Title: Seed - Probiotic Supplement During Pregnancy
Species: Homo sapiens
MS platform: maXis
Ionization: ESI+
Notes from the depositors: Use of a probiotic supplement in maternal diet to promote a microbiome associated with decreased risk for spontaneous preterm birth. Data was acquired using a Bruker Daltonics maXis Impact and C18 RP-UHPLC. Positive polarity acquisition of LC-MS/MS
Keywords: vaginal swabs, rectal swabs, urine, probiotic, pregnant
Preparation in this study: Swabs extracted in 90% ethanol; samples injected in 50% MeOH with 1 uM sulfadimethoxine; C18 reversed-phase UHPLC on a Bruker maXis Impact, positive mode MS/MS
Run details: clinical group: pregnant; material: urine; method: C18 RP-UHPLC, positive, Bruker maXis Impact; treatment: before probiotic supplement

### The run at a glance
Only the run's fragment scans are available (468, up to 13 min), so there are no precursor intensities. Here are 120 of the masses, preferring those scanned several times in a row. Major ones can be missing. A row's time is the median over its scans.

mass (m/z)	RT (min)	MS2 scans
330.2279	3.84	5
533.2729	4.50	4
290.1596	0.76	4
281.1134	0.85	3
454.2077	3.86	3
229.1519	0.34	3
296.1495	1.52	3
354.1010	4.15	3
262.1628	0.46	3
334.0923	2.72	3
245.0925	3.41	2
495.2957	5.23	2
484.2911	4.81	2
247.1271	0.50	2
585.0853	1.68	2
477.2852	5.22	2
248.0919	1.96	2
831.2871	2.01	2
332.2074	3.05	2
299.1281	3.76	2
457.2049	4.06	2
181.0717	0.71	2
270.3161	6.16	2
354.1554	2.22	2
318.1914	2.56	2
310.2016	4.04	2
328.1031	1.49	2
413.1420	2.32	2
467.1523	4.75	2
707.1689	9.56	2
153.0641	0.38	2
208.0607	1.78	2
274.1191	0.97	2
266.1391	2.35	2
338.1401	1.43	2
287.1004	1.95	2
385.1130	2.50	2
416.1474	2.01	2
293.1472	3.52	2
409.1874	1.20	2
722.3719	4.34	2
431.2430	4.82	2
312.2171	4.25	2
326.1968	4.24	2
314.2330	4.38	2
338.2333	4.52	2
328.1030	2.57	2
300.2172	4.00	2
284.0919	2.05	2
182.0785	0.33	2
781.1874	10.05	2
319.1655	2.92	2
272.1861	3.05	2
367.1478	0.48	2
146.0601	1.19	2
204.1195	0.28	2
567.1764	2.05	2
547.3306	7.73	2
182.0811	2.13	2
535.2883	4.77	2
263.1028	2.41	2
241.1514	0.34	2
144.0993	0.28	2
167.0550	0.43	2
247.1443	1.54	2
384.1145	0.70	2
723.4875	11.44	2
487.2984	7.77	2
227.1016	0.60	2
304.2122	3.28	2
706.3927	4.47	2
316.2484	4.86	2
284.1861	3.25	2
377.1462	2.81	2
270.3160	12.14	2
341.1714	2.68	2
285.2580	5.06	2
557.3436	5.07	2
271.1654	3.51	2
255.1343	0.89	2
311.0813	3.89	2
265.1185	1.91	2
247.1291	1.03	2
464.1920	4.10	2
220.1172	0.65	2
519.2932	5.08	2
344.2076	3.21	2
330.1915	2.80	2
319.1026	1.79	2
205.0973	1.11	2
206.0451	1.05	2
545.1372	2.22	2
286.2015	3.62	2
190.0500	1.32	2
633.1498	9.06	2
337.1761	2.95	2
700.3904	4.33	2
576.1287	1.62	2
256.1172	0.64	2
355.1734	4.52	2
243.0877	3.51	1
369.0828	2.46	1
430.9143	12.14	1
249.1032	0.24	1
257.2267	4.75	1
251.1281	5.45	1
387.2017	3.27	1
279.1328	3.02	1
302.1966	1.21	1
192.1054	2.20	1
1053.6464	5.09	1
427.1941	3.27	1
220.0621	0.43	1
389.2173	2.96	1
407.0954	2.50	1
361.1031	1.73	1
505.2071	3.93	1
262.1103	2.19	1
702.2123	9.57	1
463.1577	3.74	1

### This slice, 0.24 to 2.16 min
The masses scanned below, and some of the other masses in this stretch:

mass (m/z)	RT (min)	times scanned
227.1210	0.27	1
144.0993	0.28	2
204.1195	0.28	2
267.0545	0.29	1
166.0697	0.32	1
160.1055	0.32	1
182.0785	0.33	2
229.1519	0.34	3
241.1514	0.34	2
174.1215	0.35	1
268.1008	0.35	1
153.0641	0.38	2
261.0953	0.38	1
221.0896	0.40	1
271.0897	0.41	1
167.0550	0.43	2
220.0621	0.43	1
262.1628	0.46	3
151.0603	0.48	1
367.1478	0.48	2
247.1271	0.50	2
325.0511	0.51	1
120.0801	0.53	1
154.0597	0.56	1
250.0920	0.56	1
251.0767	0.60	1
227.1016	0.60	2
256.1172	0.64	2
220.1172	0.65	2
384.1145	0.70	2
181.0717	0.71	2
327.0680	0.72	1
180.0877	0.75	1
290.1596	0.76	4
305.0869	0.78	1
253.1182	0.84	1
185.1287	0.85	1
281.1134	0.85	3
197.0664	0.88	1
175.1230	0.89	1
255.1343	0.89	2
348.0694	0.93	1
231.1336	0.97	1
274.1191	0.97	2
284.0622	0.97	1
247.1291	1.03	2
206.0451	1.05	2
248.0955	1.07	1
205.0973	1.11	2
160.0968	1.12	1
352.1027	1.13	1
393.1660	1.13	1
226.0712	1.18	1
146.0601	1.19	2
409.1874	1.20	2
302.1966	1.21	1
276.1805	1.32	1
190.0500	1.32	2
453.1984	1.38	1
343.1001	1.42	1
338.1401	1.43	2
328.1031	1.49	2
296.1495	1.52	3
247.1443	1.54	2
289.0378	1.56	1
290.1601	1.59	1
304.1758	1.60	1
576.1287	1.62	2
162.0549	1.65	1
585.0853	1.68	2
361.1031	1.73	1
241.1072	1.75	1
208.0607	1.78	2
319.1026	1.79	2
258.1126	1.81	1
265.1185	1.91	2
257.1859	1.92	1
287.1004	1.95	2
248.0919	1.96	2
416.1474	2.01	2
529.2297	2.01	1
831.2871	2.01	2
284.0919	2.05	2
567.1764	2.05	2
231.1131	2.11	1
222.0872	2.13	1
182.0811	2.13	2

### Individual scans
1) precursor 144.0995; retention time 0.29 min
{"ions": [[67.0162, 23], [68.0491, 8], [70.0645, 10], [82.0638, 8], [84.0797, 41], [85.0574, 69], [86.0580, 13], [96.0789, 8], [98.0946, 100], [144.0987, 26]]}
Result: Mass differences fit CH2O2 to 98.0946. By mass alone: 70.0645 C4H8N+, 68.0491 C4H6N+. No formula scored well. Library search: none.

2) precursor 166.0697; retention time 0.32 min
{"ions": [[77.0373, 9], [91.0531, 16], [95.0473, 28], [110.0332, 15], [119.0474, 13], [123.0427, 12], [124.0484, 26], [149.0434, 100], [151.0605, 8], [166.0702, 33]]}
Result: Likely siloxane background ion. This scan alone may not settle the call. Estimated probability 0.84.

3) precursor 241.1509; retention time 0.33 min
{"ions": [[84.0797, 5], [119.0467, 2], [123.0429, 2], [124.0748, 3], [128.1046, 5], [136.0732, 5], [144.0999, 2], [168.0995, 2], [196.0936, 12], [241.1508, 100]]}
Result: Mass differences fit C2H7N to 196.0936. No formula scored well. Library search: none.

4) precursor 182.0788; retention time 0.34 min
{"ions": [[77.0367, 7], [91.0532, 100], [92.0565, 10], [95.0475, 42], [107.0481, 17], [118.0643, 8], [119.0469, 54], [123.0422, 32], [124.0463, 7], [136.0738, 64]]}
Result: C7H13NNaO3+; most likely C7H13NO3 as [M+Na]+. No structure assigned. Another ion of the same compound would help confirm this. Estimated probability 0.77.
Peak formulas, by exact mass:
  91.0532 C7H7+
  95.0475 C4H8NaO+ (C3H5NO2 lost)
  107.0481 C7H7O+
  119.0469 C6H8NaO+ (CH5NO2 lost)
  123.0422 C5H8NaO2+ (C2H5NO lost)
  136.0738 C6H11NNaO+ (CH2O2 lost)

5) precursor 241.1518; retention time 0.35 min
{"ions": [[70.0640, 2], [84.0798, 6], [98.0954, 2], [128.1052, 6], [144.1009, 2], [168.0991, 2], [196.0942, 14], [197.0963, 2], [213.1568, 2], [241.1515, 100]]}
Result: Mass differences fit CO to 213.1568, C2H7N to 196.0942. No formula scored well. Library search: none.

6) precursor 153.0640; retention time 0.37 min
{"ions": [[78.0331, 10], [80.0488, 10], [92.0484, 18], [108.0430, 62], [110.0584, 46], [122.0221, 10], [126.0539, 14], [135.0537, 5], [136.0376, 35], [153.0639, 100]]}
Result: Mass differences fit NH3 to 136.0376, HCN to 126.0539, HNCO to 110.0584, CH3NO to 108.0430. By mass alone: 80.0488 C5H6N+. No formula scored well. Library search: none.

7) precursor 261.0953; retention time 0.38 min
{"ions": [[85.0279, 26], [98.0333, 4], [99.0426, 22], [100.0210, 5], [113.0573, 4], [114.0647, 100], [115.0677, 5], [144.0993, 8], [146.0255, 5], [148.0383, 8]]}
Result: Mass differences fit C6H10O5 to 99.0426. By mass alone: 85.0279 C4H5O2+. No formula scored well. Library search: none.

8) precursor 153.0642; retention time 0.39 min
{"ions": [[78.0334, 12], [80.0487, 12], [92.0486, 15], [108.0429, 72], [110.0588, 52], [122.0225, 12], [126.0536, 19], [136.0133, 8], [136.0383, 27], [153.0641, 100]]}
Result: Mass differences fit NH3 to 136.0383, HCN to 126.0536, HNCO to 110.0588, CH3NO to 108.0429. By mass alone: 78.0334 C5H4N+. No formula scored well. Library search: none.

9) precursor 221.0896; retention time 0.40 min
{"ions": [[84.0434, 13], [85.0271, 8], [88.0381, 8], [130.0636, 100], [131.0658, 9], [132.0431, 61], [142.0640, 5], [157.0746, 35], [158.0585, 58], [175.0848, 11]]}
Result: C9H14N2NaO3+; most likely C9H14N2O3 as [M+Na]+. No structure assigned. Another ion of the same compound would help confirm this. Estimated probability 0.83.
Peak formulas, by exact mass:
  130.0636 C7H9NNa+ (C2H5NO3 lost)
  157.0746 C8H10N2Na+ (CH2O2 + H2O lost)
  158.0585 C8H9NNaO+ (CH5NO2 lost)
  175.0848 C8H12N2NaO+ (CH2O2 lost)

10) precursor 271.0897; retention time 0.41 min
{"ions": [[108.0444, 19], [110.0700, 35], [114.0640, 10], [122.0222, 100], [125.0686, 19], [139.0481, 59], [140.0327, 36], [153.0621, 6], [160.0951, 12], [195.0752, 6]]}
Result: Mass differences fit C5H8O4 to 139.0481. By mass alone: 108.0444 C6H6NO+. No formula scored well. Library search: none.

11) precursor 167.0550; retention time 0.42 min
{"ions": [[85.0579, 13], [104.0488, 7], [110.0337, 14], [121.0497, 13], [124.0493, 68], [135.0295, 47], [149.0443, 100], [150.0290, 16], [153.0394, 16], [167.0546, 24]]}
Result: Mass differences fit NH3 to 150.0290, H2O to 149.0443, CH4O to 135.0295, HNCO to 124.0493. By mass alone: 121.0497 C4H9O4+. No formula scored well. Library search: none.

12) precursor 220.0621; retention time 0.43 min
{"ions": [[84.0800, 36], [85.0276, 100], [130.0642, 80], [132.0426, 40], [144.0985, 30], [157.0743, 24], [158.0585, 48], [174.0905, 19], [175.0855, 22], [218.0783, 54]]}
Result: Likely calcium adduct ion: CaC8H12N4O+. Estimated probability 0.56.

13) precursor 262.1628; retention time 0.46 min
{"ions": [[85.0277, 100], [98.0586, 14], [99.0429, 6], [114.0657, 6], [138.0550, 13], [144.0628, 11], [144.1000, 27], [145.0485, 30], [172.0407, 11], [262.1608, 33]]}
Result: By mass alone: 114.0657 C4H8N3O+. No formula scored well. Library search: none.

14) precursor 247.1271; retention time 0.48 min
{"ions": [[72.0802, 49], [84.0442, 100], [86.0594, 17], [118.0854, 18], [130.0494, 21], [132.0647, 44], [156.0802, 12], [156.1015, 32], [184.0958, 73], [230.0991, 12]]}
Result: Mass differences fit C5H7NO3 to 118.0854. By mass alone: 156.0802 C11H10N+, 130.0494 C5H8NO3+, 86.0594 C4H8NO+, 84.0442 C4H6NO+, 72.0802 C4H10N+. No formula scored well. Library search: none.

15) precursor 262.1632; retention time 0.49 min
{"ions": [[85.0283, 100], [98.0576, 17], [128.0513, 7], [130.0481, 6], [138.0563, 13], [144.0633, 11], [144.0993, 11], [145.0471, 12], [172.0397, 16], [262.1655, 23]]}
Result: By mass alone: 85.0283 C4H5O2+. No formula scored well. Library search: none.

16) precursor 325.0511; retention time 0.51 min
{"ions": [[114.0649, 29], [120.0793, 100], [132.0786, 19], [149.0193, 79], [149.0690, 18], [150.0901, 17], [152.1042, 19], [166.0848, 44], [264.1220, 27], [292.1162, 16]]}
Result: Mass differences fit C6H8O6 to 149.0193. No formula scored well. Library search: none.

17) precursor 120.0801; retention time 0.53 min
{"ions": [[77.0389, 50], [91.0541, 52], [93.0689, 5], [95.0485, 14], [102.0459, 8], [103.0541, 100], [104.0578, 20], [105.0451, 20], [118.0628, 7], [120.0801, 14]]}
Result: Mass differences fit NH3 to 103.0541. By mass alone: 103.0541 C8H7+, 91.0541 C7H7+, 77.0389 C6H5+. No formula scored well. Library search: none.

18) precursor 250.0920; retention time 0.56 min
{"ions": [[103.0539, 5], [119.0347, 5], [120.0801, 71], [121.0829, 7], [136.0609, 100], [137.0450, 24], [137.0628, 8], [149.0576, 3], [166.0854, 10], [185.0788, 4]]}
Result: Candidate ion formulas, none certain: C9H16NO7+ 0.82. Top candidate: [M+H]+ of C9H15NO7. Assuming C9H16NO7+: peaks explained: 137.0450 C4H9O5+, 136.0609 C4H10NO4+, 120.0801 C8H10N+, 119.0347 C4H7O4+, 103.0539 C8H7+. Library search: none.

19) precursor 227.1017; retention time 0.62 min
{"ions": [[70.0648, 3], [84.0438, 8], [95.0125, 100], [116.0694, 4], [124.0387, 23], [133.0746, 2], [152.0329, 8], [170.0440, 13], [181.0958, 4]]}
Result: C10H15N2O4+; most likely C10H14N2O4 as [M+H]+. No structure assigned. Estimated probability 0.90.
Peak formulas, by exact mass:
  84.0438 C4H6NO+
  95.0125 C5H3O2+
  124.0387 C6H6NO2+
  170.0440 C7H8NO4+ (C3H7N lost)
Candidates for C10H14N2O4 [M+H]+, with the chance of each:
  0.18 N-[2-(3-hydroxypropylamino)-2-oxoethyl]furan-2-carboxamide, O=C(CNC(=O)c1ccco1)NCCCO
  0.82 not listed

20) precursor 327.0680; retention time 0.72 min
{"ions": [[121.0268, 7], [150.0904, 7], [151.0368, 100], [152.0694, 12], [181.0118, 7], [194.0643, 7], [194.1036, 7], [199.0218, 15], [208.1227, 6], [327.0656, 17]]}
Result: Ion formula probably C12H16NaO9+. Another ion of the same compound would help confirm this. Estimated probability 0.60.
Peak formulas, by exact mass:
  121.0268 C5H6NaO2+
  151.0368 C6H8NaO3+
  199.0218 C6H8NaO6+
  327.0656 C12H16NaO9+ (precursor)

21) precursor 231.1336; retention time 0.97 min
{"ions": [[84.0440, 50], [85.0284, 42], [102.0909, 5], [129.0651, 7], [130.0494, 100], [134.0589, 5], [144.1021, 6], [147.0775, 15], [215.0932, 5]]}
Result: Tentatively valerylglutamine, CCCCC(=O)NC(CCC(N)=O)C(=O)O (C10H18N2O4, [M+H]+). Estimated probability 0.59. Likely class: Carboxylic acids and derivatives.
Peak formulas, by exact mass:
  84.0440 C4H6NO+
  85.0284 C4H5O2+
  102.0909 C5H12NO+
  129.0651 C5H9N2O2+
  130.0494 C5H8NO3+
  144.1021 C7H14NO2+ (C3H5NO2 lost)
Candidates for C10H18N2O4 [M+H]+, with the chance of each:
  0.59 valerylglutamine, CCCCC(=O)NC(CCC(N)=O)C(=O)O
  0.17 isovalerylglutamine, CC(C)CC(=O)NC(CCC(N)=O)C(=O)O
  0.24 not listed

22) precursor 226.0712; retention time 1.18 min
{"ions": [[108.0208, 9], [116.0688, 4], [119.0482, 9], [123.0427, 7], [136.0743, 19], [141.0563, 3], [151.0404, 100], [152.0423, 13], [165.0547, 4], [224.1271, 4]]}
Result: The ion is C10H12NO5+. This scan alone may not settle the call.

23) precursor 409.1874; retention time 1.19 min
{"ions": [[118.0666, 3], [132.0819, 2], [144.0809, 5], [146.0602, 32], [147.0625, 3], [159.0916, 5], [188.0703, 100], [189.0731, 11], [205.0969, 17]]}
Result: The ion is C22H25N4O4+. Estimated probability 0.99.
Peak formulas, by exact mass:
  144.0809 C10H10N+
  146.0602 C9H8NO+
  159.0916 C10H11N2+
  188.0703 C11H10NO2+
  205.0969 C11H13N2O2+

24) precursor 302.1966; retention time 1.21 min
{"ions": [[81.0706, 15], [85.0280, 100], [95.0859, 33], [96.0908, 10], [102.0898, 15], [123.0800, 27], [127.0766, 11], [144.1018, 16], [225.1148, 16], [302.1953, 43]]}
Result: Fragments are those of a acylcarnitine. Mass fits CAR 8:1;O, C15H27NO5, as [M+H]+.
Peak formulas, by exact mass:
  81.0706 C6H9+
  85.0280 C4H5O2+
  95.0859 C7H11+
  123.0800 C8H11O+
  144.1018 C7H14NO2+
  302.1953 C15H28NO5+ (precursor)

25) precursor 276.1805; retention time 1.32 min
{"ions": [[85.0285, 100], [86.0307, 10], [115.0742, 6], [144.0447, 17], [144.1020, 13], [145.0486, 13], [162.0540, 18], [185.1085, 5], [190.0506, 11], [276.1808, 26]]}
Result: CAR 6:0;O, C13H25NO5, [M+H]+; acylcarnitine by its class-specific fragments.
Peak formulas, by exact mass:
  85.0285 C4H5O2+
  144.1020 C7H14NO2+
  145.0486 C6H9O4+
  276.1808 C13H26NO5+ (precursor)

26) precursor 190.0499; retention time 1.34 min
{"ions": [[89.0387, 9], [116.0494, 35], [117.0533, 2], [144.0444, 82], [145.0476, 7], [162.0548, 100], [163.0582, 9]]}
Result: Level 2: Kynurenic acid | C10H7NO3 | [M+H]+ | C(=O)(O)c1cc(=O)c2ccccc2[nH]1.
Peak formulas, by exact mass:
  89.0387 C7H5+
  116.0494 C8H6N+ (C2H2O3 lost)
  144.0444 C9H6NO+ (CH2O2 lost)
  162.0548 C9H8NO2+ (CO lost)

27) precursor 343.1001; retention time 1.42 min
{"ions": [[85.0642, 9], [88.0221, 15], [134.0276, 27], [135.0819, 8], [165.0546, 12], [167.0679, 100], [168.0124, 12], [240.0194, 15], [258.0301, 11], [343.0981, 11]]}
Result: C13H20NaO9+; most likely C13H20O9 as [M+Na]+. No structure assigned. Another ion of the same compound would help confirm this. Estimated probability 0.73.
Peak formulas, by exact mass:
  85.0642 C5H9O+
  165.0546 C9H9O3+
  167.0679 C7H12NaO3+
  343.0981 C13H20NaO9+ (precursor)

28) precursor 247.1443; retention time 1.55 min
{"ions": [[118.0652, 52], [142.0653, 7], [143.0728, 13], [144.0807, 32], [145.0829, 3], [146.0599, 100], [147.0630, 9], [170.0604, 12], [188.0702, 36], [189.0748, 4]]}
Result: The ion is C14H19N2O2+. Estimated probability 1.00.
Peak formulas, by exact mass:
  118.0652 C8H8N+
  142.0653 C10H8N+
  143.0728 C10H9N+•
  144.0807 C10H10N+
  146.0599 C9H8NO+
  170.0604 C11H8NO+
  188.0702 C11H10NO2+ (C3H9N lost)

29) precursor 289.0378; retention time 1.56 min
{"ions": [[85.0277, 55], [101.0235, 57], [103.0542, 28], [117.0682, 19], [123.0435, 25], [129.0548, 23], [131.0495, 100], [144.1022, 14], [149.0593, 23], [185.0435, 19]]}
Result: Ion formula probably C11H13O7S+. Estimated probability 0.53.
Peak formulas, by exact mass:
  85.0277 C4H5O2+
  101.0235 C4H5O3+
  103.0542 C8H7+
  123.0435 C7H7O2+
  129.0548 C6H9O3+
  131.0495 C9H7O+
  149.0593 C9H9O2+
  185.0435 C8H9O5+

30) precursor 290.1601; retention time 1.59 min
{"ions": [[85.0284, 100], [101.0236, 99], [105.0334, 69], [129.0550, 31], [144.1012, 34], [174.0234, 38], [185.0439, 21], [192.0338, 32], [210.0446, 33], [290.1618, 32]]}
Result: Level 3: CAR 6:1;O2 | C13H23NO6 | [M+H]+. Only the carbons, unsaturation and extra oxygens of the chain are known.
Peak formulas, by exact mass:
  85.0284 C4H5O2+
  101.0236 C4H5O3+
  105.0334 C7H5O+
  129.0550 C6H9O3+
  144.1012 C7H14NO2+
  290.1618 C13H24NO6+ (precursor)

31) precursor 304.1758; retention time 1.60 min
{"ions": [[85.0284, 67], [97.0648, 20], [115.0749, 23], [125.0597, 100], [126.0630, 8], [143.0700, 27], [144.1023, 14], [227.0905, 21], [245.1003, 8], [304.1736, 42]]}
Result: acylcarnitine; CAR 7:1;O2; C14H25NO6; [M+H]+.
Peak formulas, by exact mass:
  85.0284 C4H5O2+
  97.0648 C6H9O+
  115.0749 C6H11O2+
  125.0597 C7H9O2+
  143.0700 C7H11O3+
  144.1023 C7H14NO2+
  227.0905 C11H15O5+
  304.1736 C14H26NO6+ (precursor)

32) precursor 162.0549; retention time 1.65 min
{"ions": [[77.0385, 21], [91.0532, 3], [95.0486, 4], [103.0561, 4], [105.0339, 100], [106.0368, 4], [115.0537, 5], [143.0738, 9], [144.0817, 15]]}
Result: The ion is C9H8NO2+. Estimated probability 0.96.
Peak formulas, by exact mass:
  77.0385 C6H5+ (C3H3NO2 lost)
  95.0486 C6H7O+ (C3HNO lost)
  105.0339 C7H5O+ (C2H3NO lost)

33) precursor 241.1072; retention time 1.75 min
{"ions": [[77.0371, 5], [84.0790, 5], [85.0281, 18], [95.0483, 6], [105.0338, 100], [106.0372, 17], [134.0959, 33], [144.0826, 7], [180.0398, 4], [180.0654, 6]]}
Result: By mass alone: 134.0959 C9H12N+, 85.0281 C4H5O2+. No formula scored well. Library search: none.

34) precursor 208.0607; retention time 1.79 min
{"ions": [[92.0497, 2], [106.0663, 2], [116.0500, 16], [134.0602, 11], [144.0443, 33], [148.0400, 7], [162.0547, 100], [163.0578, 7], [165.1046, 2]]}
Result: C10H10NO4+; most likely C10H9NO4 as [M+H]+. No structure assigned. Estimated probability 1.00.
Peak formulas, by exact mass:
  116.0500 C8H6N+ (C2H4O4 lost)
  134.0602 C8H8NO+ (C2H2O3 lost)
  144.0443 C9H6NO+ (CH2O2 + H2O lost)
  148.0400 C8H6NO2+ (C2H4O2 lost)
  162.0547 C9H8NO2+ (CH2O2 lost)
Candidates for C10H9NO4 [M+H]+, with the chance of each:
  0.14 2-(7-hydroxy-2-oxo-1,3-dihydroindol-3-yl)acetic acid, O=C(O)CC1C(=O)Nc2c(O)cccc21
  0.05 2-(6-hydroxy-2-oxo-1,3-dihydroindol-3-yl)acetic acid, O=C(O)CC1C(=O)Nc2cc(O)ccc21
  0.03 2-(5-hydroxy-2-oxo-1,3-dihydroindol-3-yl)acetic acid, O=C(O)CC1C(=O)Nc2ccc(O)cc21 (in silico)
  0.78 not listed

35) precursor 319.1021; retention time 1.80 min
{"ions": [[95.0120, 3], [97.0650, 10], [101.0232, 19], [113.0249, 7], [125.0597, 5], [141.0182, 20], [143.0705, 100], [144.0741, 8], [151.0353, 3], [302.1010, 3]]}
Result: C13H19O9+; most likely C13H18O9 as [M+H]+. No structure assigned. Estimated probability 0.88.
Peak formulas, by exact mass:
  97.0650 C6H9O+
  101.0232 C4H5O3+
  125.0597 C7H9O2+
  141.0182 C6H5O4+
  143.0705 C7H11O3+
Candidates for C13H18O9 [M+H]+, with the chance of each:
  0.11 CCC1OC(C)=C(OC2OC(C(=O)O)C(O)C(O)C2O)C1=O (in silico)
  0.04 CC1=C(OC2OC(C(=O)O)C(O)C(O)C2O)C(=O)CC(C)O1 (in silico)
  0.85 not listed

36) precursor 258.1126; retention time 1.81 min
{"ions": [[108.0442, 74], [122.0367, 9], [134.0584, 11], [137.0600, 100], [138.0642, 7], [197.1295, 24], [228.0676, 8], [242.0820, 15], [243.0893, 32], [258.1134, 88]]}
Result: Candidate ion formulas, none certain: C15H16NO3+ 0.91. Top candidate: [M+H]+ of C15H15NO3. Assuming C15H16NO3+: fragment formulas: 242.0820 C14H12NO3+, 137.0600 C8H9O2+, 108.0442 C6H6NO+. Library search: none.

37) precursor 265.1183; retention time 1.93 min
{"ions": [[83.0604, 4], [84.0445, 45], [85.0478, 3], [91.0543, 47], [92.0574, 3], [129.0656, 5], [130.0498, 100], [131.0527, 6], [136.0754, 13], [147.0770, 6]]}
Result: Level 2: Phenylacetylglutamine | C13H16N2O4 | [M+H]+ | NC(=O)CCC(NC(=O)Cc1ccccc1)C(=O)O.
Peak formulas, by exact mass:
  83.0604 C4H7N2+
  84.0445 C4H6NO+
  91.0543 C7H7+ benzyl/tropylium
  129.0656 C5H9N2O2+
  130.0498 C5H8NO3+ (piece *C(CCC(N)=O)C(=O)O)
  136.0754 C8H10NO+ (piece *NC(=O)Cc1ccccc1)
  147.0770 C5H11N2O3+ (piece *NC(CCC(N)=O)C(=O)O)

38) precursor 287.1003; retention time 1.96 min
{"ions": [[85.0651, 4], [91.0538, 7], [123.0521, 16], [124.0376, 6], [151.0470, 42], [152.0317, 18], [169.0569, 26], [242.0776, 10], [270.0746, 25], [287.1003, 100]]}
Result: Appears at about the same time as scan 37, and together they fit one molecule, C13H16N2O4, as [M+H]+ there and [M+Na]+ here. C13H16N2O4, seen as [M+Na]+; assigned to Phenylacetylglutamine, NC(=O)CCC(NC(=O)Cc1ccccc1)C(=O)O. Estimated probability 0.92. Likely class: Carboxylic acids and derivatives.
Peak formulas, by exact mass:
  85.0651 C5H9O+
  91.0538 C7H7+ benzyl/tropylium
  123.0521 C4H8N2NaO+
  124.0376 C4H7NNaO2+
  151.0470 C5H8N2NaO2+
  152.0317 C5H7NNaO3+
  270.0746 C13H13NNaO4+ (NH3 lost)
  287.1003 C13H16N2NaO4+ (precursor)
Candidates for C13H16N2O4 [M+Na]+, with the chance of each:
  0.92 Phenylacetylglutamine, NC(=O)CCC(NC(=O)Cc1ccccc1)C(=O)O
  0.08 not listed

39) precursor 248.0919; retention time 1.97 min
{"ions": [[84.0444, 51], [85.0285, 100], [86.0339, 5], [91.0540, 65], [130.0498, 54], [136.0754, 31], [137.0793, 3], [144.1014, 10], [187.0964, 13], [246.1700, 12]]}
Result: C13H14NO4+; most likely C13H13NO4 as [M+H]+. No structure assigned. Estimated probability 0.74.
Peak formulas, by exact mass:
  84.0444 C4H6NO+
  85.0285 C4H5O2+
  91.0540 C7H7+
  130.0498 C5H8NO3+
  136.0754 C8H10NO+

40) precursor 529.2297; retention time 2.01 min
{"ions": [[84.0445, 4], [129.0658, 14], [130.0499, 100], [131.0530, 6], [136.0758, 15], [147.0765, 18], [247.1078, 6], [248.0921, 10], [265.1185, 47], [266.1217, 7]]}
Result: The ion is C26H33N4O8+. Estimated probability 1.00. Likely class: Carboxylic acids and derivatives.
Peak formulas, by exact mass:
  84.0445 C4H6NO+
  129.0658 C5H9N2O2+
  130.0499 C5H8NO3+
  136.0758 C8H10NO+
  147.0765 C5H11N2O3+
  247.1078 C13H15N2O3+
  248.0921 C13H14NO4+
  265.1185 C13H17N2O4+

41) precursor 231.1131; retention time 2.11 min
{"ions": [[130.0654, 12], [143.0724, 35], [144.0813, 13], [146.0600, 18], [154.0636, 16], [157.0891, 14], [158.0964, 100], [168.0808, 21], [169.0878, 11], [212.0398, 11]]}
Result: [M+H]+ of Tetrahydroharman-3-carboxylic acid (C13H14N2O2); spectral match. CC1NC(C(=O)O)Cc2c1[nH]c1ccccc21.
Peak formulas, by exact mass:
  130.0654 C9H8N+ indolylmethyl (quinolinium)
  143.0724 C10H9N+•
  144.0813 C10H10N+ (C3H5NO2 lost)
  146.0600 C9H8NO+ (C4H7NO lost)
  157.0891 C11H11N+•
  158.0964 C11H12N+ (C2H3NO2 lost)
  168.0808 C12H10N+ (CH5NO2 lost)
  169.0878 C12H11N+•

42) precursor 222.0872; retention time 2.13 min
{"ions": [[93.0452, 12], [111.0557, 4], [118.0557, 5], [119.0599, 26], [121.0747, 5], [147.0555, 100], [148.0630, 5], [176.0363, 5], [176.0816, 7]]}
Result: C10H12N3O3+; most likely C10H11N3O3 as [M+H]+. No structure assigned. Estimated probability 0.83.
Peak formulas, by exact mass:
  93.0452 C5H5N2+
  119.0599 C7H7N2+
  147.0555 C8H7N2O+ (C2H5NO2 lost)
  176.0816 C9H10N3O+ (CH2O2 lost)

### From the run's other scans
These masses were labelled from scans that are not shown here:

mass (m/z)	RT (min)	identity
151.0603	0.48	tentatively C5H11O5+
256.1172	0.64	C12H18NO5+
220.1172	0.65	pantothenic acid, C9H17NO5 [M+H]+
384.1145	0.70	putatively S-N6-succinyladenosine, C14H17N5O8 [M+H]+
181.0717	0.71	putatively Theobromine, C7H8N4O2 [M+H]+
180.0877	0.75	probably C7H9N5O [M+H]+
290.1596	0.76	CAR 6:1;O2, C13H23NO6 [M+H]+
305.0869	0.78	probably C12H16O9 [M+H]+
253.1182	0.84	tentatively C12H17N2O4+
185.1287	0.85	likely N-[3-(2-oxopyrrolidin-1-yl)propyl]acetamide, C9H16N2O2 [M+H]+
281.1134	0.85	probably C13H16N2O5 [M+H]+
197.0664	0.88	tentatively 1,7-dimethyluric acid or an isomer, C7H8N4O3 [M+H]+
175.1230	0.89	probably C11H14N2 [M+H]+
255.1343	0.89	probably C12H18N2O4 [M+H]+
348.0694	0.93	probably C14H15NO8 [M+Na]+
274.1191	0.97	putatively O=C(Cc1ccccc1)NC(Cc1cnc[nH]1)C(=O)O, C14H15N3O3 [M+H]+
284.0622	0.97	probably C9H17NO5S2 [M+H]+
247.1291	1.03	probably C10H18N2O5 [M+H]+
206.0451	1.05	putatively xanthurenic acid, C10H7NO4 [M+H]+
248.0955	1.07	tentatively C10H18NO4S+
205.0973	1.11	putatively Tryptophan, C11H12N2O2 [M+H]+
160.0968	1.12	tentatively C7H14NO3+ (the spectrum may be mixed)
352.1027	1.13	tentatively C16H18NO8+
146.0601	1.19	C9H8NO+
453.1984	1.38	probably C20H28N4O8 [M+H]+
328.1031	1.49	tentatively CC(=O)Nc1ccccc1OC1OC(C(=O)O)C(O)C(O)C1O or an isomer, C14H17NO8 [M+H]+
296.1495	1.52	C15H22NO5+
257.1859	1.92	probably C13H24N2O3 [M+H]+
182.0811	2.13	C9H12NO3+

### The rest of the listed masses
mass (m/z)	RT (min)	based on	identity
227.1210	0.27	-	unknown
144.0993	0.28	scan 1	unknown
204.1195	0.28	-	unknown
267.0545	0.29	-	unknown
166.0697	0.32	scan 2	probably a siloxane background ion
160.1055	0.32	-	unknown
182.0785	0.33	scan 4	probably C7H13NO3 [M+Na]+
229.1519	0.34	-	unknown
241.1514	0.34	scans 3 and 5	unknown
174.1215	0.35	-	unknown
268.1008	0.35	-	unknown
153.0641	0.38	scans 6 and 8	unknown
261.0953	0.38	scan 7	unknown
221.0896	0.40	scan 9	probably C9H14N2O3 [M+Na]+
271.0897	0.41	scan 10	unknown
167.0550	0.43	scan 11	unknown
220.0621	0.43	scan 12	probably a calcium adduct ion
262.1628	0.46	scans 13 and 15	unknown
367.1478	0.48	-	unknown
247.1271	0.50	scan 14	unknown
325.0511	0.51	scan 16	unknown
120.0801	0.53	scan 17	unknown
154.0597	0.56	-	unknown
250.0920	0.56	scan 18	unknown
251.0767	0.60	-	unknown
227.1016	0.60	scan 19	probably C10H14N2O4 [M+H]+
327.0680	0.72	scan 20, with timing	probably [M+Na]+ of the molecule that gives 305.0869 (C12H16O9)
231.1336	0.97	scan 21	tentatively valerylglutamine, C10H18N2O4 [M+H]+
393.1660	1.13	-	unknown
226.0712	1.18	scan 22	probably C10H12NO5+
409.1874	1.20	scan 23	C22H25N4O4+
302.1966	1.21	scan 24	CAR 8:1;O, C15H27NO5 [M+H]+
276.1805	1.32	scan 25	CAR 6:0;O, C13H25NO5 [M+H]+
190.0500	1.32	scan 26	putatively Kynurenic acid, C10H7NO3 [M+H]+
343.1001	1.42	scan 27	probably C13H20O9 [M+Na]+
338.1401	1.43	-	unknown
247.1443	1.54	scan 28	C14H19N2O2+
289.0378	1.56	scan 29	tentatively C11H13O7S+
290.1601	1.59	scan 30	CAR 6:1;O2, C13H23NO6 [M+H]+
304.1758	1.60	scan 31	CAR 7:1;O2, C14H25NO6 [M+H]+
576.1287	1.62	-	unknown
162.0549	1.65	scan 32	C9H8NO2+
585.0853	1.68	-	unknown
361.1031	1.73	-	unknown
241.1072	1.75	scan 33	unknown
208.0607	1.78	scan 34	probably C10H9NO4 [M+H]+
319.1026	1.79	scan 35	probably C13H18O9 [M+H]+
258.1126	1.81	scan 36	unknown
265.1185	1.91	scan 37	putatively Phenylacetylglutamine, C13H16N2O4 [M+H]+
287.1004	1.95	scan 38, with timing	probably [M+Na]+ of the molecule that gives 265.1185 (putatively Phenylacetylglutamine)
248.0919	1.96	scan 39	probably C13H13NO4 [M+H]+
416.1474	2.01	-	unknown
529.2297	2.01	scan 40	C26H33N4O8+
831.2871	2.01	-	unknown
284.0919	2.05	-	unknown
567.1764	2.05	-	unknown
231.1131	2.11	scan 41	putatively Tetrahydroharman-3-carboxylic acid, C13H14N2O2 [M+H]+
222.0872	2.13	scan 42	probably C10H11N3O3 [M+H]+

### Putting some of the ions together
- At 0.78 min, 2 masses probably come from one molecule, C12H16O9: 305.0869 [M+H]+ and 327.0680 [M+Na]+.
- At 1.91 min, 2 masses probably come from one molecule, putatively Phenylacetylglutamine (C13H16N2O4): 265.1185 [M+H]+ and 287.1004 [M+Na]+.